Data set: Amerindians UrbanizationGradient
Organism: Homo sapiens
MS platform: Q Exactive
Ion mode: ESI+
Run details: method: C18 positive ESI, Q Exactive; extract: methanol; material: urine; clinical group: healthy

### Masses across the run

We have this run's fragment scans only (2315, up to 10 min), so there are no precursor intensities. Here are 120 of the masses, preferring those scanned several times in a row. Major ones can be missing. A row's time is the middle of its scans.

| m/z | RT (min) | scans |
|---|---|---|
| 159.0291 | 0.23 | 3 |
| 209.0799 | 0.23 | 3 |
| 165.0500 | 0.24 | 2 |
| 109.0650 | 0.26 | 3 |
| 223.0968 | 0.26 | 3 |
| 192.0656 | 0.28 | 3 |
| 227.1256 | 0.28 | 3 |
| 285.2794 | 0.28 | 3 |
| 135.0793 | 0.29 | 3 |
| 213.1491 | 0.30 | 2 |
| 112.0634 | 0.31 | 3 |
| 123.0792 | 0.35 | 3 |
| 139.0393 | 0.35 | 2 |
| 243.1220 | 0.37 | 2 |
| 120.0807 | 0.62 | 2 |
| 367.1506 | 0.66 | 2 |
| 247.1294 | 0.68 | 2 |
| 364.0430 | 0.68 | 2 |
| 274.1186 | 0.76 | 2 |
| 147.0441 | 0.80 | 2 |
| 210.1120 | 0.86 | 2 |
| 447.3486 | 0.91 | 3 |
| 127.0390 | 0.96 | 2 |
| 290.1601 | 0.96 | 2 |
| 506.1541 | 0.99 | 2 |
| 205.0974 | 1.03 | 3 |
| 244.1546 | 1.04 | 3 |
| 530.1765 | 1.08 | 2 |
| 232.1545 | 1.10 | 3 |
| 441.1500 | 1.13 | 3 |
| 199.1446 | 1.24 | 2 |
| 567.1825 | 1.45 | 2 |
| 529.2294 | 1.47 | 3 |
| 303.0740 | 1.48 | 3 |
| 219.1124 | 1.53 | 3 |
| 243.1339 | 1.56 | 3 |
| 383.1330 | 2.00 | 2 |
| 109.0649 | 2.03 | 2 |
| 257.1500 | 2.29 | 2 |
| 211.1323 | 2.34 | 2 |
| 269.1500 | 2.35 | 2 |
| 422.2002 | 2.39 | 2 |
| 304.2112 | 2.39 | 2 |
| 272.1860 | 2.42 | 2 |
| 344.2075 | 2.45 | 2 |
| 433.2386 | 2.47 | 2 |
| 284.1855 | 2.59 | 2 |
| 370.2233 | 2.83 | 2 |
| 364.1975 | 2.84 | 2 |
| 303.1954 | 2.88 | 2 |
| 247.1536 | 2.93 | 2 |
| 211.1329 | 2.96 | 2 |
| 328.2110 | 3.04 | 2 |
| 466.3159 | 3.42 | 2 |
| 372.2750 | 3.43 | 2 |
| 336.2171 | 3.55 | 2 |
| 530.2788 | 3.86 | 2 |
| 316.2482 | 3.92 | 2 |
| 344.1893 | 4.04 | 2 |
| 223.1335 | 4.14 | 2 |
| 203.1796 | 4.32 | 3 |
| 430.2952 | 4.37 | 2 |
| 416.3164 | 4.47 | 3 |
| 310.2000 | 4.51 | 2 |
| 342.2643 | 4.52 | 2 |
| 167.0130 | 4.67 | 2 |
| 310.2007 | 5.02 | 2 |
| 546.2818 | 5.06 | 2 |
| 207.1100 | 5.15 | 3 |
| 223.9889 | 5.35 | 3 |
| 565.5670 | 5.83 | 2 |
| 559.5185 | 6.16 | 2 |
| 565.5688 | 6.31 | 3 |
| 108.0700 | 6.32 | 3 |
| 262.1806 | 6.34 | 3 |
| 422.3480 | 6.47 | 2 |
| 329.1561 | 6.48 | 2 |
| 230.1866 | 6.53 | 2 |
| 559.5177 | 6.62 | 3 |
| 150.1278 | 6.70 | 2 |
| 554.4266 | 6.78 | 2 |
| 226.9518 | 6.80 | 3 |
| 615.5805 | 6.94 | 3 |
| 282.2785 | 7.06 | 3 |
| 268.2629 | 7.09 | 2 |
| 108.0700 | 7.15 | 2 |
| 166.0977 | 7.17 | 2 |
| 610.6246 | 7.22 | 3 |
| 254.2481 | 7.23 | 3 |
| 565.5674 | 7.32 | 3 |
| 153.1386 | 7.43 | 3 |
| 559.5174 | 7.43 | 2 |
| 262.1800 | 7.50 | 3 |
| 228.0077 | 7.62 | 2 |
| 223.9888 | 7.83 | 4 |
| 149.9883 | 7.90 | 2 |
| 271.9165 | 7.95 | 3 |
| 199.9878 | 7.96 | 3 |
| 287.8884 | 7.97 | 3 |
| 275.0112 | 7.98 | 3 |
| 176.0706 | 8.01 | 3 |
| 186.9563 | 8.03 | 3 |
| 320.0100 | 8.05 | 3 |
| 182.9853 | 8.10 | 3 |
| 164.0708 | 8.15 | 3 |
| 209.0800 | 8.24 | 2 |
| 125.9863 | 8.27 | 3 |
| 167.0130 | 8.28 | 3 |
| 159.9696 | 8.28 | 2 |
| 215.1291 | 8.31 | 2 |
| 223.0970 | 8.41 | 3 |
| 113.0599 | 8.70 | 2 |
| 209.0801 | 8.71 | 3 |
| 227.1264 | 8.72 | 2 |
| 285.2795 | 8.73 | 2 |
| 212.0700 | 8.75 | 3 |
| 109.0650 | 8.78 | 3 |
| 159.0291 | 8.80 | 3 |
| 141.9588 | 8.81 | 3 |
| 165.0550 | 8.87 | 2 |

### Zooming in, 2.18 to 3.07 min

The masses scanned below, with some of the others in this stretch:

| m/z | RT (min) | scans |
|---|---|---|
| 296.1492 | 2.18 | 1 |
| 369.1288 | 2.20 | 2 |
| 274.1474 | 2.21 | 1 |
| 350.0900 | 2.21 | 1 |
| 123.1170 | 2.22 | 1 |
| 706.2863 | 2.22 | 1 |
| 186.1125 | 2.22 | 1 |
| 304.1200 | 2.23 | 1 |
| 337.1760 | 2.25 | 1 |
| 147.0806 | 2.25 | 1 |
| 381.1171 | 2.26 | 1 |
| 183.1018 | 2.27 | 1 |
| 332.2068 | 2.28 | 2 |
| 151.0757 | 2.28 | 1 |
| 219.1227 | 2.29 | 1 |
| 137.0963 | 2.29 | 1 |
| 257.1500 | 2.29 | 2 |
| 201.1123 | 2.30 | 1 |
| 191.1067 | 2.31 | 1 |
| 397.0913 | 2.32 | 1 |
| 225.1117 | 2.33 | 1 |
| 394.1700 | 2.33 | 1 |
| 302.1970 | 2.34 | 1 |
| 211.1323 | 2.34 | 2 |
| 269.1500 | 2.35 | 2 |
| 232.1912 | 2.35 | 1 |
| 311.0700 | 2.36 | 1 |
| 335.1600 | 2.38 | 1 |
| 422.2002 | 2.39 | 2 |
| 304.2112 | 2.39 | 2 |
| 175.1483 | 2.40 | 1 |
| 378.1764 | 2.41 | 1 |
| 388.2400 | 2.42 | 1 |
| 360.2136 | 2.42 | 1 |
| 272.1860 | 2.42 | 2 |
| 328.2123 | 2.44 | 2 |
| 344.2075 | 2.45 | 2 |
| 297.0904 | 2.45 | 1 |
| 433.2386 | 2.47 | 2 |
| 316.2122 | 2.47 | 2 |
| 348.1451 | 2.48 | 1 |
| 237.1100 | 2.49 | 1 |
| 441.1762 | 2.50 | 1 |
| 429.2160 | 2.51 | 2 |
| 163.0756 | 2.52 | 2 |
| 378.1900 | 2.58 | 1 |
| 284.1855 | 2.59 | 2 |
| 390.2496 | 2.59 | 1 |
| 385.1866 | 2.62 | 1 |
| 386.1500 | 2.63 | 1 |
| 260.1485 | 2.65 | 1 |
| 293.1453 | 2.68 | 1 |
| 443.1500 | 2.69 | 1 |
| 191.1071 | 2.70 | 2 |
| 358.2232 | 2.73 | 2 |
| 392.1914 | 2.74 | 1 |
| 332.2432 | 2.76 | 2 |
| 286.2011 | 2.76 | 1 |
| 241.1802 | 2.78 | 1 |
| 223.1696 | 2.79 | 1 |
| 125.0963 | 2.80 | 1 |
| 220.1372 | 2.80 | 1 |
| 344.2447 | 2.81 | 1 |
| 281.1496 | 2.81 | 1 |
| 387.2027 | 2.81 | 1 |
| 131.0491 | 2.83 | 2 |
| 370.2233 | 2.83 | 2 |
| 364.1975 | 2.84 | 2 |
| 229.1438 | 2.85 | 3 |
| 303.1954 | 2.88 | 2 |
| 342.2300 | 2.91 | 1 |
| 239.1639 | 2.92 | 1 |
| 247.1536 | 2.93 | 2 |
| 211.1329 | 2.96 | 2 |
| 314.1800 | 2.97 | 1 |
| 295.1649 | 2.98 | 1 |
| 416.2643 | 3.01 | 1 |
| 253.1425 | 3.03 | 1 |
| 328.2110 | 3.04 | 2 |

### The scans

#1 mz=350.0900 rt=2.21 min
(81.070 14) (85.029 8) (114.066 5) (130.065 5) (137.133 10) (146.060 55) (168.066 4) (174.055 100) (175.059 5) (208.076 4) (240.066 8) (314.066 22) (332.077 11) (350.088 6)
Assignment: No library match. Tentative formulas, best first: C16H17ClN3O4+ 0.28; C17H12N5O4+ 0.09. Small ions: 137.133 C10H17+, 130.065 C9H8N+, 114.066 C4H8N3O+, 85.029 C4H5O2+, 81.070 C6H9+.

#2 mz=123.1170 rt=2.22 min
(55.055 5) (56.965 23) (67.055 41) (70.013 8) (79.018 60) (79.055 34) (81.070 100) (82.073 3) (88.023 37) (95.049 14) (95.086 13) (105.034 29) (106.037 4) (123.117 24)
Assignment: Ion formula probably C9H15+. Possibly formed in the source. Confidence 0.85.
Peaks:
  55.055 C4H7+ loss of C5H8
  67.055 C5H7+ loss of C4H8
  79.055 C6H7+ loss of C3H8
  81.070 C6H9+ loss of C3H6
  95.086 C7H11+ loss of C2H4
  123.117 C9H15+ (precursor)

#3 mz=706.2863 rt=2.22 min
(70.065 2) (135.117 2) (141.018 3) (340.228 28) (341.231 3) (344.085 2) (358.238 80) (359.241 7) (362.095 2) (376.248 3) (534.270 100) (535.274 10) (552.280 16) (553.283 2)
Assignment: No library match. Tentative formulas, best first: C38H44NO12+ 0.31; C26H48N3O19+ 0.11.

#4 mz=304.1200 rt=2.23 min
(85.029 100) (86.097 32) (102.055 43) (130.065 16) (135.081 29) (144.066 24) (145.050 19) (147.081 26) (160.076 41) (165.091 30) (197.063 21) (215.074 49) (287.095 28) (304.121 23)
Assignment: Ion formula probably C13H22NO5S+. Confidence 0.79.
Peaks:
  85.029 C4H5O2+
  86.097 C5H12N+
  102.055 C4H8NO2+
  130.065 C9H8N+
  135.081 C9H11O+ loss of C4H11NO4S
  144.066 C6H10NO3+ loss of C7H12O2S
  145.050 C6H9O4+ loss of C7H13NOS
  147.081 C10H11O+
  160.076 C10H10NO+
  165.091 C10H13O2+ loss of C3H9NO3S
  197.063 C10H13O2S+ loss of C3H9NO3
  215.074 C10H15O3S+ loss of C3H7NO2
  287.095 C13H19O5S+ loss of NH3
  304.121 C13H22NO5S+ (precursor)

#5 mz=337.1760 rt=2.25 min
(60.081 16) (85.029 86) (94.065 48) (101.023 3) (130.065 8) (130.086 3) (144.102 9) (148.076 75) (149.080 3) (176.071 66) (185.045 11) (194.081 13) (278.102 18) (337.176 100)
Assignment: Likely formula C17H24N2O5 ([M+H]+, ion C17H25N2O5+). Confidence 0.90.
Peaks:
  60.081 C3H10N+
  85.029 C4H5O2+
  94.065 C6H8N+
  130.065 C9H8N+
  144.102 C7H14NO2+ loss of C10H11NO3
  148.076 C9H10NO+ loss of C8H15NO4
  176.071 C10H10NO2+ loss of C7H15NO3
  185.045 C8H9O5+ loss of C9H16N2
  194.081 C10H12NO3+ loss of C7H13NO2
  278.102 C14H16NO5+ loss of C3H9N
  337.176 C17H25N2O5+ (precursor)
Possible structures for C17H24N2O5 [M+H]+ (probability):
  0.22 C[N+](C)(C)CC(CC(=O)[O-])OC(=O)CCC(=O)Nc1ccccc1 (in silico)
  0.78 none of these

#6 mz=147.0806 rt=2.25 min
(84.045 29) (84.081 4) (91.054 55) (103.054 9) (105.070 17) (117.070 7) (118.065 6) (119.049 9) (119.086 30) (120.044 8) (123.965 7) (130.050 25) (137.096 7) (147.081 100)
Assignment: Ion formula C10H11O+; adduct and structure open. Possibly formed in the source. Confidence 1.00.
Peaks:
  91.054 C7H7+ loss of C3H4O
  103.054 C8H7+ loss of C2H4O
  105.070 C8H9+ loss of C2H2O
  117.070 C9H9+ loss of CH2O
  119.049 C8H7O+ loss of C2H4
  119.086 C9H11+ loss of CO
  147.081 C10H11O+ (precursor)

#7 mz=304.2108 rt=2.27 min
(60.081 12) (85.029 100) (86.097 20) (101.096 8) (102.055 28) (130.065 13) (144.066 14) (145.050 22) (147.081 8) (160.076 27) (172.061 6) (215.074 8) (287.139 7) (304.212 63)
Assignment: Level 3: CAR 8:0;O | C15H29NO5 | [M+H]+. Only the carbons, unsaturation and extra oxygens of the chain are known.
Peaks:
  60.081 C3H10N+
  85.029 C4H5O2+
  86.097 C5H12N+
  101.096 C6H13O+
  102.055 C4H8NO2+
  130.065 C9H8N+
  144.066 C6H10NO3+ loss of C9H20O2
  145.050 C6H9O4+ loss of C9H21NO
  147.081 C10H11O+
  160.076 C10H10NO+
  304.212 C15H30NO5+ (precursor)

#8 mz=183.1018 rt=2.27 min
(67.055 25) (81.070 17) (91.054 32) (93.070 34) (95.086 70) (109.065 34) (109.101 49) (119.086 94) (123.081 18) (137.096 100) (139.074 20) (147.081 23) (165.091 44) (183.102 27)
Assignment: Ion formula C10H15O3+; adduct and structure open. Possibly formed in the source. Confidence 1.00.
Peaks:
  67.055 C5H7+ loss of C5H8O3
  81.070 C6H9+ loss of C4H6O3
  91.054 C7H7+ loss of C3H8O3
  93.070 C7H9+ loss of C3H6O3
  95.086 C7H11+ loss of C3H4O3
  109.065 C7H9O+ loss of C3H6O2
  109.101 C8H13+ loss of C2H2O3
  119.086 C9H11+ loss of CH2O2 + H2O
  123.081 C8H11O+ loss of C2H4O2
  137.096 C9H13O+ loss of CH2O2
  147.081 C10H11O+ loss of 2 H2O
  165.091 C10H13O2+ loss of H2O
  183.102 C10H15O3+ (precursor)

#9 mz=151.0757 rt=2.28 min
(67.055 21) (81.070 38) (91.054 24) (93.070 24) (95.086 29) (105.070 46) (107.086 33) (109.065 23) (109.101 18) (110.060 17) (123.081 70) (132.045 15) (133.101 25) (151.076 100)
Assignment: Ion formula C9H11O2+; adduct and structure open. Possibly formed in the source. Confidence 1.00.
Peaks:
  67.055 C5H7+ loss of C4H4O2
  81.070 C6H9+ loss of C3H2O2
  91.054 C7H7+ loss of C2H4O2
  93.070 C7H9+ loss of C2H2O2
  95.086 C7H11+ loss of C2O2
  105.070 C8H9+ loss of CH2O2
  107.086 C8H11+ loss of CO2
  109.065 C7H9O+ loss of C2H2O
  123.081 C8H11O+ loss of CO
  151.076 C9H11O2+ (precursor)

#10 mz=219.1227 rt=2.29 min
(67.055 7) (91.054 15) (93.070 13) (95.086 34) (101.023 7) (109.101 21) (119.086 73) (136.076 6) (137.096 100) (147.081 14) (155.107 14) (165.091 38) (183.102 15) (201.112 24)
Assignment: Tentatively 4-hydroxydecanedioic acid, O=C(O)CCCCCC(O)CCC(=O)O or a related isomer (C10H18O5, [M+H]+). Confidence 0.68. Class: Hydroxy acids and derivatives.
Peaks:
  67.055 C5H7+ loss of C5H12O5
  91.054 C7H7+
  93.070 C7H9+
  95.086 C7H11+ loss of C3H8O5
  101.023 C4H5O3+ loss of C6H14O2
  109.101 C8H13+ loss of C2H6O5
  119.086 C9H11+
  137.096 C9H13O+
  147.081 C10H11O+
  155.107 C9H15O2+ loss of CH2O2 + H2O
  165.091 C10H13O2+ loss of 3 H2O
  183.102 C10H15O3+ loss of 2 H2O
  201.112 C10H17O4+ loss of H2O

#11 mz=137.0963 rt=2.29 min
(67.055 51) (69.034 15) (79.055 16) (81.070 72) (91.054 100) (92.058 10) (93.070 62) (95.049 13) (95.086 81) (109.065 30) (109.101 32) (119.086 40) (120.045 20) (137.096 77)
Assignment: Ion formula C9H13O+; adduct and structure open. Confidence 1.00.
Peaks:
  67.055 C5H7+ loss of C4H6O
  69.034 C4H5O+ loss of C5H8
  79.055 C6H7+ loss of C3H6O
  81.070 C6H9+ loss of C3H4O
  91.054 C7H7+ loss of C2H6O
  93.070 C7H9+ loss of C2H4O
  95.049 C6H7O+ loss of C3H6
  95.086 C7H11+ loss of C2H2O
  109.065 C7H9O+ loss of C2H4
  109.101 C8H13+ loss of CO
  119.086 C9H11+ loss of H2O
  137.096 C9H13O+ (precursor)

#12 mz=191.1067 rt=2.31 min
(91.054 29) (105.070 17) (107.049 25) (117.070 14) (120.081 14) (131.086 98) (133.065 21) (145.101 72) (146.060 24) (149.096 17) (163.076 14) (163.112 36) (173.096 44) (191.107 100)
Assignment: The ion is best explained as C12H15O2+.
Peaks:
  91.054 C7H7+ loss of C5H8O2
  105.070 C8H9+ loss of C4H6O2
  107.049 C7H7O+ loss of C5H8O
  117.070 C9H9+ loss of C3H6O2
  131.086 C10H11+ loss of C2H4O2
  133.065 C9H9O+ loss of C3H6O
  145.101 C11H13+ loss of CH2O2
  149.096 C10H13O+ loss of C2H2O
  163.076 C10H11O2+ loss of C2H4
  163.112 C11H15O+ loss of CO
  173.096 C12H13O+ loss of H2O
  191.107 C12H15O2+ (precursor)

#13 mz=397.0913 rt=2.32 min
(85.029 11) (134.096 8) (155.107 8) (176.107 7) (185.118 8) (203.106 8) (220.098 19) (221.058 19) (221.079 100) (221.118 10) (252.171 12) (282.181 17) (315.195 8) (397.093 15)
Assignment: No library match. No formula scored well. Neutral losses: C6H8O6 to 221.058. Small ions: 155.107 C9H15O2+, 134.096 C9H12N+, 85.029 C4H5O2+.

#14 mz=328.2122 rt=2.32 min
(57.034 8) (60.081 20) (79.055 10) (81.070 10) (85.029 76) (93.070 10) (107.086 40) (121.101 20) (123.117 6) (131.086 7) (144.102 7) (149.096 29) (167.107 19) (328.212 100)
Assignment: Lipid: CAR 10:2;O (C17H29NO5, [M+H]+). Only the carbons, unsaturation and extra oxygens of the chain are known.
Peaks:
  57.034 C3H5O+
  60.081 C3H10N+
  79.055 C6H7+
  81.070 C6H9+
  85.029 C4H5O2+
  93.070 C7H9+
  107.086 C8H11+
  121.101 C9H13+
  123.117 C9H15+
  131.086 C10H11+
  144.102 C7H14NO2+ loss of C10H16O3
  149.096 C10H13O+ loss of C7H17NO4
  167.107 C10H15O2+ loss of C7H15NO3
  328.212 C17H30NO5+ (precursor)

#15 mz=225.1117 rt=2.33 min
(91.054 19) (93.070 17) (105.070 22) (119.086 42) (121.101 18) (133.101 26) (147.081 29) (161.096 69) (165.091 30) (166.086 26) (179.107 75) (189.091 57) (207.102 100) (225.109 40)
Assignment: Likely formula C12H16O4 ([M+H]+, ion C12H17O4+). Confidence 0.87.
Peaks:
  91.054 C7H7+ loss of C5H10O4
  93.070 C7H9+ loss of C5H8O4
  105.070 C8H9+ loss of C4H8O4
  119.086 C9H11+ loss of C3H6O4
  121.101 C9H13+ loss of C3H4O4
  133.101 C10H13+ loss of C2H4O4
  147.081 C10H11O+ loss of C2H6O3
  161.096 C11H13O+ loss of CH2O2 + H2O
  165.091 C10H13O2+ loss of C2H4O2
  179.107 C11H15O2+ loss of CH2O2
  189.091 C12H13O2+ loss of 2 H2O
  207.102 C12H15O3+ loss of H2O

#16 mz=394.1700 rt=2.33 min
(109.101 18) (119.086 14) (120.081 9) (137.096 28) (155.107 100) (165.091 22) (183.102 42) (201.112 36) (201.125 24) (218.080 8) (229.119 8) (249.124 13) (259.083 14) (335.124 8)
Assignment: Ion formula probably C16H28NO10+. Confidence 0.57.
Peaks:
  109.101 C8H13+
  119.086 C9H11+
  137.096 C9H13O+
  155.107 C9H15O2+
  165.091 C10H13O2+
  183.102 C10H15O3+
  201.112 C10H17O4+ loss of C6H11NO6
  259.083 C11H15O7+ loss of C5H13NO3

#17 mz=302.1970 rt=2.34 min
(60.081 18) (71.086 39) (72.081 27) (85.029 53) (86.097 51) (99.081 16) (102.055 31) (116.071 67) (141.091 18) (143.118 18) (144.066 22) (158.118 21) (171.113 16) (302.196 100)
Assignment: Level 3: CAR 8:1;O | C15H27NO5 | [M+H]+. The places of the oxygens and of any double bond are not determined.
Peaks:
  60.081 C3H10N+
  71.086 C5H11+
  72.081 C4H10N+
  85.029 C4H5O2+
  86.097 C5H12N+
  99.081 C6H11O+
  102.055 C4H8NO2+
  116.071 C5H10NO2+ loss of C10H18O3
  141.091 C8H13O2+ loss of C7H15NO3
  144.066 C6H10NO3+ loss of C9H18O2
  158.118 C8H16NO2+ loss of C7H12O3
  302.196 C15H28NO5+ (precursor)

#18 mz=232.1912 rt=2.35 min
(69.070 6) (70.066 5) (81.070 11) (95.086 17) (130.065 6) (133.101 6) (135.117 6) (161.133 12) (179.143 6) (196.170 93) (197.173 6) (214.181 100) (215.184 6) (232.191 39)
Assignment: Likely formula C12H25NO3 ([M+H]+, ion C12H26NO3+). Confidence 0.82.
Peaks:
  69.070 C5H9+ loss of C7H17NO3
  70.066 C4H8N+ loss of C8H18O3
  81.070 C6H9+
  95.086 C7H11+
  133.101 C10H13+
  135.117 C10H15+
  161.133 C12H17+
  179.143 C12H19O+ loss of 2 H2O + NH3
  196.170 C12H22NO+ loss of 2 H2O
  214.181 C12H24NO2+ loss of H2O
  232.191 C12H26NO3+ (precursor)

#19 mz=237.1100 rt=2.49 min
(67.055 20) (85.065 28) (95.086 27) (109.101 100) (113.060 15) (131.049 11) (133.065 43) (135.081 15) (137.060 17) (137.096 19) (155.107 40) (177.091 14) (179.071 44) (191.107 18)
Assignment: Likely formula C11H18O4 ([M+Na]+, ion C11H18NaO4+). This ion alone may not settle the call. Confidence 0.87.
Peaks:
  67.055 C5H7+ loss of C6H11NaO4
  85.065 C5H9O+ loss of C6H9NaO3
  95.086 C7H11+ loss of C4H7NaO4
  109.101 C8H13+ loss of C3H5NaO4
  113.060 C6H9O2+ loss of C5H9NaO2
  131.049 C9H7O+
  133.065 C9H9O+
  135.081 C9H11O+
  137.060 C8H9O2+
  137.096 C9H13O+ loss of C2H5NaO3
  155.107 C9H15O2+ loss of C2H3NaO2
  177.091 C11H13O2+

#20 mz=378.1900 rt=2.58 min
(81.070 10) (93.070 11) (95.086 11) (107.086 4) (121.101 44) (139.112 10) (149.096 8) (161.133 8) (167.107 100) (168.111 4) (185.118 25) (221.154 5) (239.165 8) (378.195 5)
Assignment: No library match. Tentative formulas, best first: C20H28NO6+ 0.22. Small ions: 161.133 C12H17+, 149.096 C10H13O+, 139.112 C9H15O+, 121.101 C9H13+, 95.086 C7H11+, 93.070 C7H9+, 81.070 C6H9+.

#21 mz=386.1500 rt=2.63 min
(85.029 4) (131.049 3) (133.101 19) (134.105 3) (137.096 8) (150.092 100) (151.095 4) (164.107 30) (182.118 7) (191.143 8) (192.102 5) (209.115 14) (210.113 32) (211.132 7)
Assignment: Ion formula probably C16H26NaO9+. The selected precursor is its M+1 isotope peak.

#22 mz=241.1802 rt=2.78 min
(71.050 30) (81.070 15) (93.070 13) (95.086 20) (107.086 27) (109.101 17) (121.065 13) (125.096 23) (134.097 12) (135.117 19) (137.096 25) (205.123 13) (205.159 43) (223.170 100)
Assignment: Ion formula C14H25O3+; adduct and structure open. Confidence 0.99.
Peaks:
  71.050 C4H7O+ loss of C10H18O2
  81.070 C6H9+ loss of C8H16O3
  93.070 C7H9+ loss of C7H16O3
  95.086 C7H11+ loss of C7H14O3
  107.086 C8H11+ loss of C6H14O3
  109.101 C8H13+ loss of C6H12O3
  121.065 C8H9O+
  125.096 C8H13O+ loss of C6H12O2
  135.117 C10H15+ loss of C4H10O3
  137.096 C9H13O+ loss of C5H12O2
  205.159 C14H21O+ loss of 2 H2O
  223.170 C14H23O2+ loss of H2O

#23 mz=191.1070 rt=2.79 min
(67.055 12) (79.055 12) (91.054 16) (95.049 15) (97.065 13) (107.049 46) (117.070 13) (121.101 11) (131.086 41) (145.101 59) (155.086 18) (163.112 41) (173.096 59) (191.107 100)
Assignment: Ion formula C12H15O2+; adduct and structure open. Confidence 1.00.
Peaks:
  67.055 C5H7+ loss of C7H8O2
  79.055 C6H7+ loss of C6H8O2
  91.054 C7H7+ loss of C5H8O2
  95.049 C6H7O+ loss of C6H8O
  97.065 C6H9O+ loss of C6H6O
  107.049 C7H7O+ loss of C5H8O
  117.070 C9H9+ loss of C3H6O2
  121.101 C9H13+ loss of C3H2O2
  131.086 C10H11+ loss of C2H4O2
  145.101 C11H13+ loss of CH2O2
  155.086 C12H11+ loss of 2 H2O
  163.112 C11H15O+ loss of CO
  173.096 C12H13O+ loss of H2O
  191.107 C12H15O2+ (precursor)

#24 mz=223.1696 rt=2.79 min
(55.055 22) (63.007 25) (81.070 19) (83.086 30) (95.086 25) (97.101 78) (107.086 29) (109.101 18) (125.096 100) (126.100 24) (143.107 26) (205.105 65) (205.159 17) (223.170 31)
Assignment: Ion formula C14H23O2+; adduct and structure open. Possibly formed in the source. Confidence 0.99.
Peaks:
  55.055 C4H7+ loss of C10H16O2
  81.070 C6H9+ loss of C8H14O2
  83.086 C6H11+ loss of C8H12O2
  95.086 C7H11+ loss of C7H12O2
  97.101 C7H13+ loss of C7H10O2
  107.086 C8H11+ loss of C6H12O2
  109.101 C8H13+ loss of C6H10O2
  125.096 C8H13O+ loss of C6H10O
  143.107 C8H15O2+ loss of C6H8
  205.159 C14H21O+ loss of H2O
  223.170 C14H23O2+ (precursor)

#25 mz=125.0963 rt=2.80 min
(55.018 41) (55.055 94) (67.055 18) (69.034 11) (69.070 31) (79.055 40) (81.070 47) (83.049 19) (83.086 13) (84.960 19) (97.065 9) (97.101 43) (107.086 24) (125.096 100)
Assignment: Ion formula C8H13O+; adduct and structure open. Confidence 1.00.
Peaks:
  55.018 C3H3O+ loss of C5H10
  55.055 C4H7+ loss of C4H6O
  67.055 C5H7+ loss of C3H6O
  69.034 C4H5O+ loss of C4H8
  69.070 C5H9+ loss of C3H4O
  79.055 C6H7+ loss of C2H6O
  81.070 C6H9+ loss of C2H4O
  83.049 C5H7O+ loss of C3H6
  83.086 C6H11+ loss of C2H2O
  97.065 C6H9O+ loss of C2H4
  97.101 C7H13+ loss of CO
  107.086 C8H11+ loss of H2O
  125.096 C8H13O+ (precursor)

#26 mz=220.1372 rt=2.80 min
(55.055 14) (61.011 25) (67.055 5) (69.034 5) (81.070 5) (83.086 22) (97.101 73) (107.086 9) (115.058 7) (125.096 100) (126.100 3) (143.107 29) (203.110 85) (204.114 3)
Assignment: Ion formula C10H22NO2S+; adduct and structure open. Confidence 0.96. Class: Lactones.
Peaks:
  55.055 C4H7+ loss of C6H15NO2S
  61.011 C2H5S+ loss of C8H17NO2
  67.055 C5H7+
  69.034 C4H5O+
  81.070 C6H9+
  83.086 C6H11+ loss of C4H11NO2S
  97.101 C7H13+ loss of C3H9NO2S
  107.086 C8H11+
  115.058 C6H11S+ loss of C4H11NO2
  125.096 C8H13O+
  143.107 C8H15O2+ loss of C2H7NS
  203.110 C10H19O2S+ loss of NH3

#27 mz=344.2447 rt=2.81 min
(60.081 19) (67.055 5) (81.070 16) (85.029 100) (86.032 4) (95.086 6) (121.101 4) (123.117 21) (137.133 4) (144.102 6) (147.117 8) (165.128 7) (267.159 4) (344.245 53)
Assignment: acylcarnitine; CAR 11:1;O; C18H33NO5; [M+H]+. Only the carbons, unsaturation and extra oxygens of the chain are known.
Peaks:
  60.081 C3H10N+
  67.055 C5H7+
  81.070 C6H9+
  85.029 C4H5O2+
  95.086 C7H11+
  121.101 C9H13+
  123.117 C9H15+
  144.102 C7H14NO2+
  147.117 C11H15+
  165.128 C11H17O+ loss of C7H17NO4
  267.159 C15H23O4+
  344.245 C18H34NO5+ (precursor)

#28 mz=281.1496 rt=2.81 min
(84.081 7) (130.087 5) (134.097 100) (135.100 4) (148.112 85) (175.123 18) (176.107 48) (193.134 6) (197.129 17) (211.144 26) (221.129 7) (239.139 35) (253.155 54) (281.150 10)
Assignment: Likely formula C14H20N2O4 ([M+H]+, ion C14H21N2O4+). Confidence 0.71. Class: Carboxylic acids and derivatives.
Peaks:
  84.081 C5H10N+ loss of C9H11NO4
  130.087 C6H12NO2+ loss of C8H9NO2
  134.097 C9H12N+ loss of C5H9NO4
  148.112 C10H14N+ loss of C4H7NO4
  175.123 C11H15N2+ loss of C3H6O4
  176.107 C11H14NO+ loss of C3H7NO3
  193.134 C11H17N2O+ loss of C3H4O3
  197.129 C10H17N2O2+ loss of C4H4O2
  211.144 C11H19N2O2+ loss of C3H2O2
  221.129 C12H17N2O2+ loss of C2H4O2
  239.139 C12H19N2O3+ loss of C2H2O
  253.155 C13H21N2O3+ loss of CO
  281.150 C14H21N2O4+ (precursor)
Possible structures for C14H20N2O4 [M+H]+ (probability):
  0.14 CC(=O)NC(CCCCn1c(C)ccc1C=O)C(=O)O (in silico)
  0.09 CC(=O)NC1C=CC(CCC(NC(C)=O)C(=O)O)C=C1
  0.04 CC(=O)NC(CCCCn1cccc1C(C)=O)C(=O)O (in silico)
  0.73 none of these

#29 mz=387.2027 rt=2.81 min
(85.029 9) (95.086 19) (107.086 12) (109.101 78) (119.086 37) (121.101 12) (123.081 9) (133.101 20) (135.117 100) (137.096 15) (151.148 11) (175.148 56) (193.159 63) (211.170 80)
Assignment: Likely formula C19H30O8 ([M+H]+, ion C19H31O8+). Confidence 0.96.
Peaks:
  85.029 C4H5O2+
  95.086 C7H11+
  107.086 C8H11+
  109.101 C8H13+
  119.086 C9H11+
  121.101 C9H13+
  123.081 C8H11O+
  133.101 C10H13+
  135.117 C10H15+
  137.096 C9H13O+
  151.148 C11H19+
  175.148 C13H19+
  193.159 C13H21O+ loss of C6H10O7
  211.170 C13H23O2+ loss of C6H8O6

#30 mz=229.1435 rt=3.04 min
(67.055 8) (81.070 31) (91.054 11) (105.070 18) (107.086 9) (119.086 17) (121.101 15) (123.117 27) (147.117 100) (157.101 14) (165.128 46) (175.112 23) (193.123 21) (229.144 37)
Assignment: C12H20O4, seen as [M+H]+: FA 12:2;O2. Only the carbons, unsaturation and extra oxygens of the chain are known. Class: fatty acid.
Peaks:
  67.055 C5H7+ loss of C7H14O4
  81.070 C6H9+ loss of C6H12O4
  91.054 C7H7+
  105.070 C8H9+
  107.086 C8H11+ loss of C4H10O4
  119.086 C9H11+
  121.101 C9H13+ loss of C3H8O4
  123.117 C9H15+ loss of C3H6O4
  147.117 C11H15+
  157.101 C12H13+
  165.128 C11H17O+ loss of CH2O2 + H2O
  175.112 C12H15O+ loss of 3 H2O
  193.123 C12H17O2+ loss of 2 H2O
  229.144 C12H21O4+ (precursor)

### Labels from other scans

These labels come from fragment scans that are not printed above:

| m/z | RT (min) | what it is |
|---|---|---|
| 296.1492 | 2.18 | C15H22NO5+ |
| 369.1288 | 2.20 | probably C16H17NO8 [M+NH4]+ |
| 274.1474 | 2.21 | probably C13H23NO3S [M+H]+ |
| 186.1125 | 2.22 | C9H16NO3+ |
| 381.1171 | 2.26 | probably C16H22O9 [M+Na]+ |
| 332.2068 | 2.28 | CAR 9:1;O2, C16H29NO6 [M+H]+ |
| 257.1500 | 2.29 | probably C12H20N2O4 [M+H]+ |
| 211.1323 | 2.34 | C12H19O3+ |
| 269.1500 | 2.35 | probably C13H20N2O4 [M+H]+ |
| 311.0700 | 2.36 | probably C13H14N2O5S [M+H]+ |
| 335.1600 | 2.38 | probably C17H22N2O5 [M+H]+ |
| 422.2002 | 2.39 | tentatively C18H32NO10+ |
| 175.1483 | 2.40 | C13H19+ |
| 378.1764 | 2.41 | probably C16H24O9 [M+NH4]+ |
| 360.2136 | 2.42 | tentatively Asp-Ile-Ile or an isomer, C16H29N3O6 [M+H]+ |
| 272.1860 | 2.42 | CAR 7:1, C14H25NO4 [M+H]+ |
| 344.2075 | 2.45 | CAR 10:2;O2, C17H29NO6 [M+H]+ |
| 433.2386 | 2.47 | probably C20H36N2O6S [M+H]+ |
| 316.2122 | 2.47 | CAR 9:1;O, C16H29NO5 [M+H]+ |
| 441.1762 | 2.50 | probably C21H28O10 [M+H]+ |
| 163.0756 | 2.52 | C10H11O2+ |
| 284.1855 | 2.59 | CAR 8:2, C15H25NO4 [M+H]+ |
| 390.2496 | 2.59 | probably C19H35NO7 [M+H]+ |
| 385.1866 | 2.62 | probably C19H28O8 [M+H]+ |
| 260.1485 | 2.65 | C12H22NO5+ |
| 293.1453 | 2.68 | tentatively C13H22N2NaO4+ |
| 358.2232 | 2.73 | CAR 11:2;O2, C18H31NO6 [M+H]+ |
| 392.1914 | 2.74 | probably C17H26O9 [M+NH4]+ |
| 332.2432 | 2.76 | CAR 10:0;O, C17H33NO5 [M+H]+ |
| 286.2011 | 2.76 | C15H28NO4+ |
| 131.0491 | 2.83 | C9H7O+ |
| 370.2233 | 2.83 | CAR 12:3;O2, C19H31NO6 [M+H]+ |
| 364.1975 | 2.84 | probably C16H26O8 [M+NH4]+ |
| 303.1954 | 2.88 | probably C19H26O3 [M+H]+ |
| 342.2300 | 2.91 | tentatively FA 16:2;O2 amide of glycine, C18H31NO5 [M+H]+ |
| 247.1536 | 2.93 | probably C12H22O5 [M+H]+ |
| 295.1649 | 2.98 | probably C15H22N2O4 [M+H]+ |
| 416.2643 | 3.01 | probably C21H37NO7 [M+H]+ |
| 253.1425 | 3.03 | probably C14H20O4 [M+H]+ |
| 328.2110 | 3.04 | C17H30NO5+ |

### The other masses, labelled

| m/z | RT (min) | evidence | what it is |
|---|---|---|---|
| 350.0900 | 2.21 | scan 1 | unlabelled |
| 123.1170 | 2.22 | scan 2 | tentatively C9H15+ |
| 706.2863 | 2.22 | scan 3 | unlabelled |
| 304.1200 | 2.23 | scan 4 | tentatively C13H22NO5S+ |
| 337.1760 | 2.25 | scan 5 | probably C17H24N2O5 [M+H]+ |
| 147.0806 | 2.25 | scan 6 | C10H11O+ |
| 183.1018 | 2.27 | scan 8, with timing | probably [M+H-2H2O]+ of the molecule that gives 219.1227 (tentatively 4-hydroxydecanedioic acid or an isomer) |
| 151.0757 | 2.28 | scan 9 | C9H11O2+ |
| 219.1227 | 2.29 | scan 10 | tentatively 4-hydroxydecanedioic acid or an isomer, C10H18O5 [M+H]+ |
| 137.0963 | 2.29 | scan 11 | C9H13O+ |
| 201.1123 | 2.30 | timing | probably [M+H-H2O]+ of the molecule that gives 219.1227 (tentatively 4-hydroxydecanedioic acid or an isomer) |
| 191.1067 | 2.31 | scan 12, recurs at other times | C12H15O2+ (perhaps background, or a peak's tail) |
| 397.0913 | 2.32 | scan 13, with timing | probably [M+K]+ of the molecule that gives 381.1171 (C16H22O9) |
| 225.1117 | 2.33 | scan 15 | probably C12H16O4 [M+H]+ |
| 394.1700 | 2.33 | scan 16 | tentatively C16H28NO10+ |
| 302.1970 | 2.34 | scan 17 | CAR 8:1;O, C15H27NO5 [M+H]+ |
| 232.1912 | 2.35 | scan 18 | probably C12H25NO3 [M+H]+ |
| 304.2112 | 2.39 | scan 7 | CAR 8:0;O, C15H29NO5 [M+H]+ |
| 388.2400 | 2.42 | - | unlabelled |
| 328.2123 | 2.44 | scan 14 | CAR 10:2;O, C17H29NO5 [M+H]+ |
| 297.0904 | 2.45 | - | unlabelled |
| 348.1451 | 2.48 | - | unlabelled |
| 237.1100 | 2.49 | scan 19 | probably C11H18O4 [M+Na]+ |
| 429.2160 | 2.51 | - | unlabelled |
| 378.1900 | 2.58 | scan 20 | unlabelled |
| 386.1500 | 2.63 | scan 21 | perhaps an isotope peak of C16H26NaO9+ |
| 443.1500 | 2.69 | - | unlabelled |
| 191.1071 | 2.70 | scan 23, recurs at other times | C12H15O2+ (perhaps background, or a peak's tail) |
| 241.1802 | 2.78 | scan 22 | C14H25O3+ |
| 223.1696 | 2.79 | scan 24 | C14H23O2+ |
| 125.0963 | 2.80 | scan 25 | C8H13O+ |
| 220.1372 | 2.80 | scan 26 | C10H22NO2S+ |
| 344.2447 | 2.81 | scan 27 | CAR 11:1;O, C18H33NO5 [M+H]+ |
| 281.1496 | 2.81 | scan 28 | probably C14H20N2O4 [M+H]+ |
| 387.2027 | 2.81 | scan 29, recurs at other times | probably C19H30O8 [M+H]+ (perhaps background, or a peak's tail) |
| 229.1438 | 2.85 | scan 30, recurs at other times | putatively FA 12:2;O2, C12H20O4 [M+H]+ (perhaps background, or a peak's tail) |
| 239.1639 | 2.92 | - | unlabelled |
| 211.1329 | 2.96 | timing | probably [M+H-2H2O]+ of the molecule that gives 247.1536 (C12H22O5) |
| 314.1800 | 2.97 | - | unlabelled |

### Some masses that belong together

- At 2.26 min, 2 masses probably come from one molecule, C16H22O9: 381.1171 [M+Na]+ and 397.0913 [M+K]+.
- At 2.29 min, 3 masses probably come from one molecule, tentatively 4-hydroxydecanedioic acid or an isomer (C10H18O5): 219.1227 [M+H]+, 201.1123 [M+H-H2O]+ and 183.1018 [M+H-2H2O]+.
- At 2.93 min, 2 masses probably come from one molecule, C12H22O5: 247.1536 [M+H]+ and 211.1329 [M+H-2H2O]+.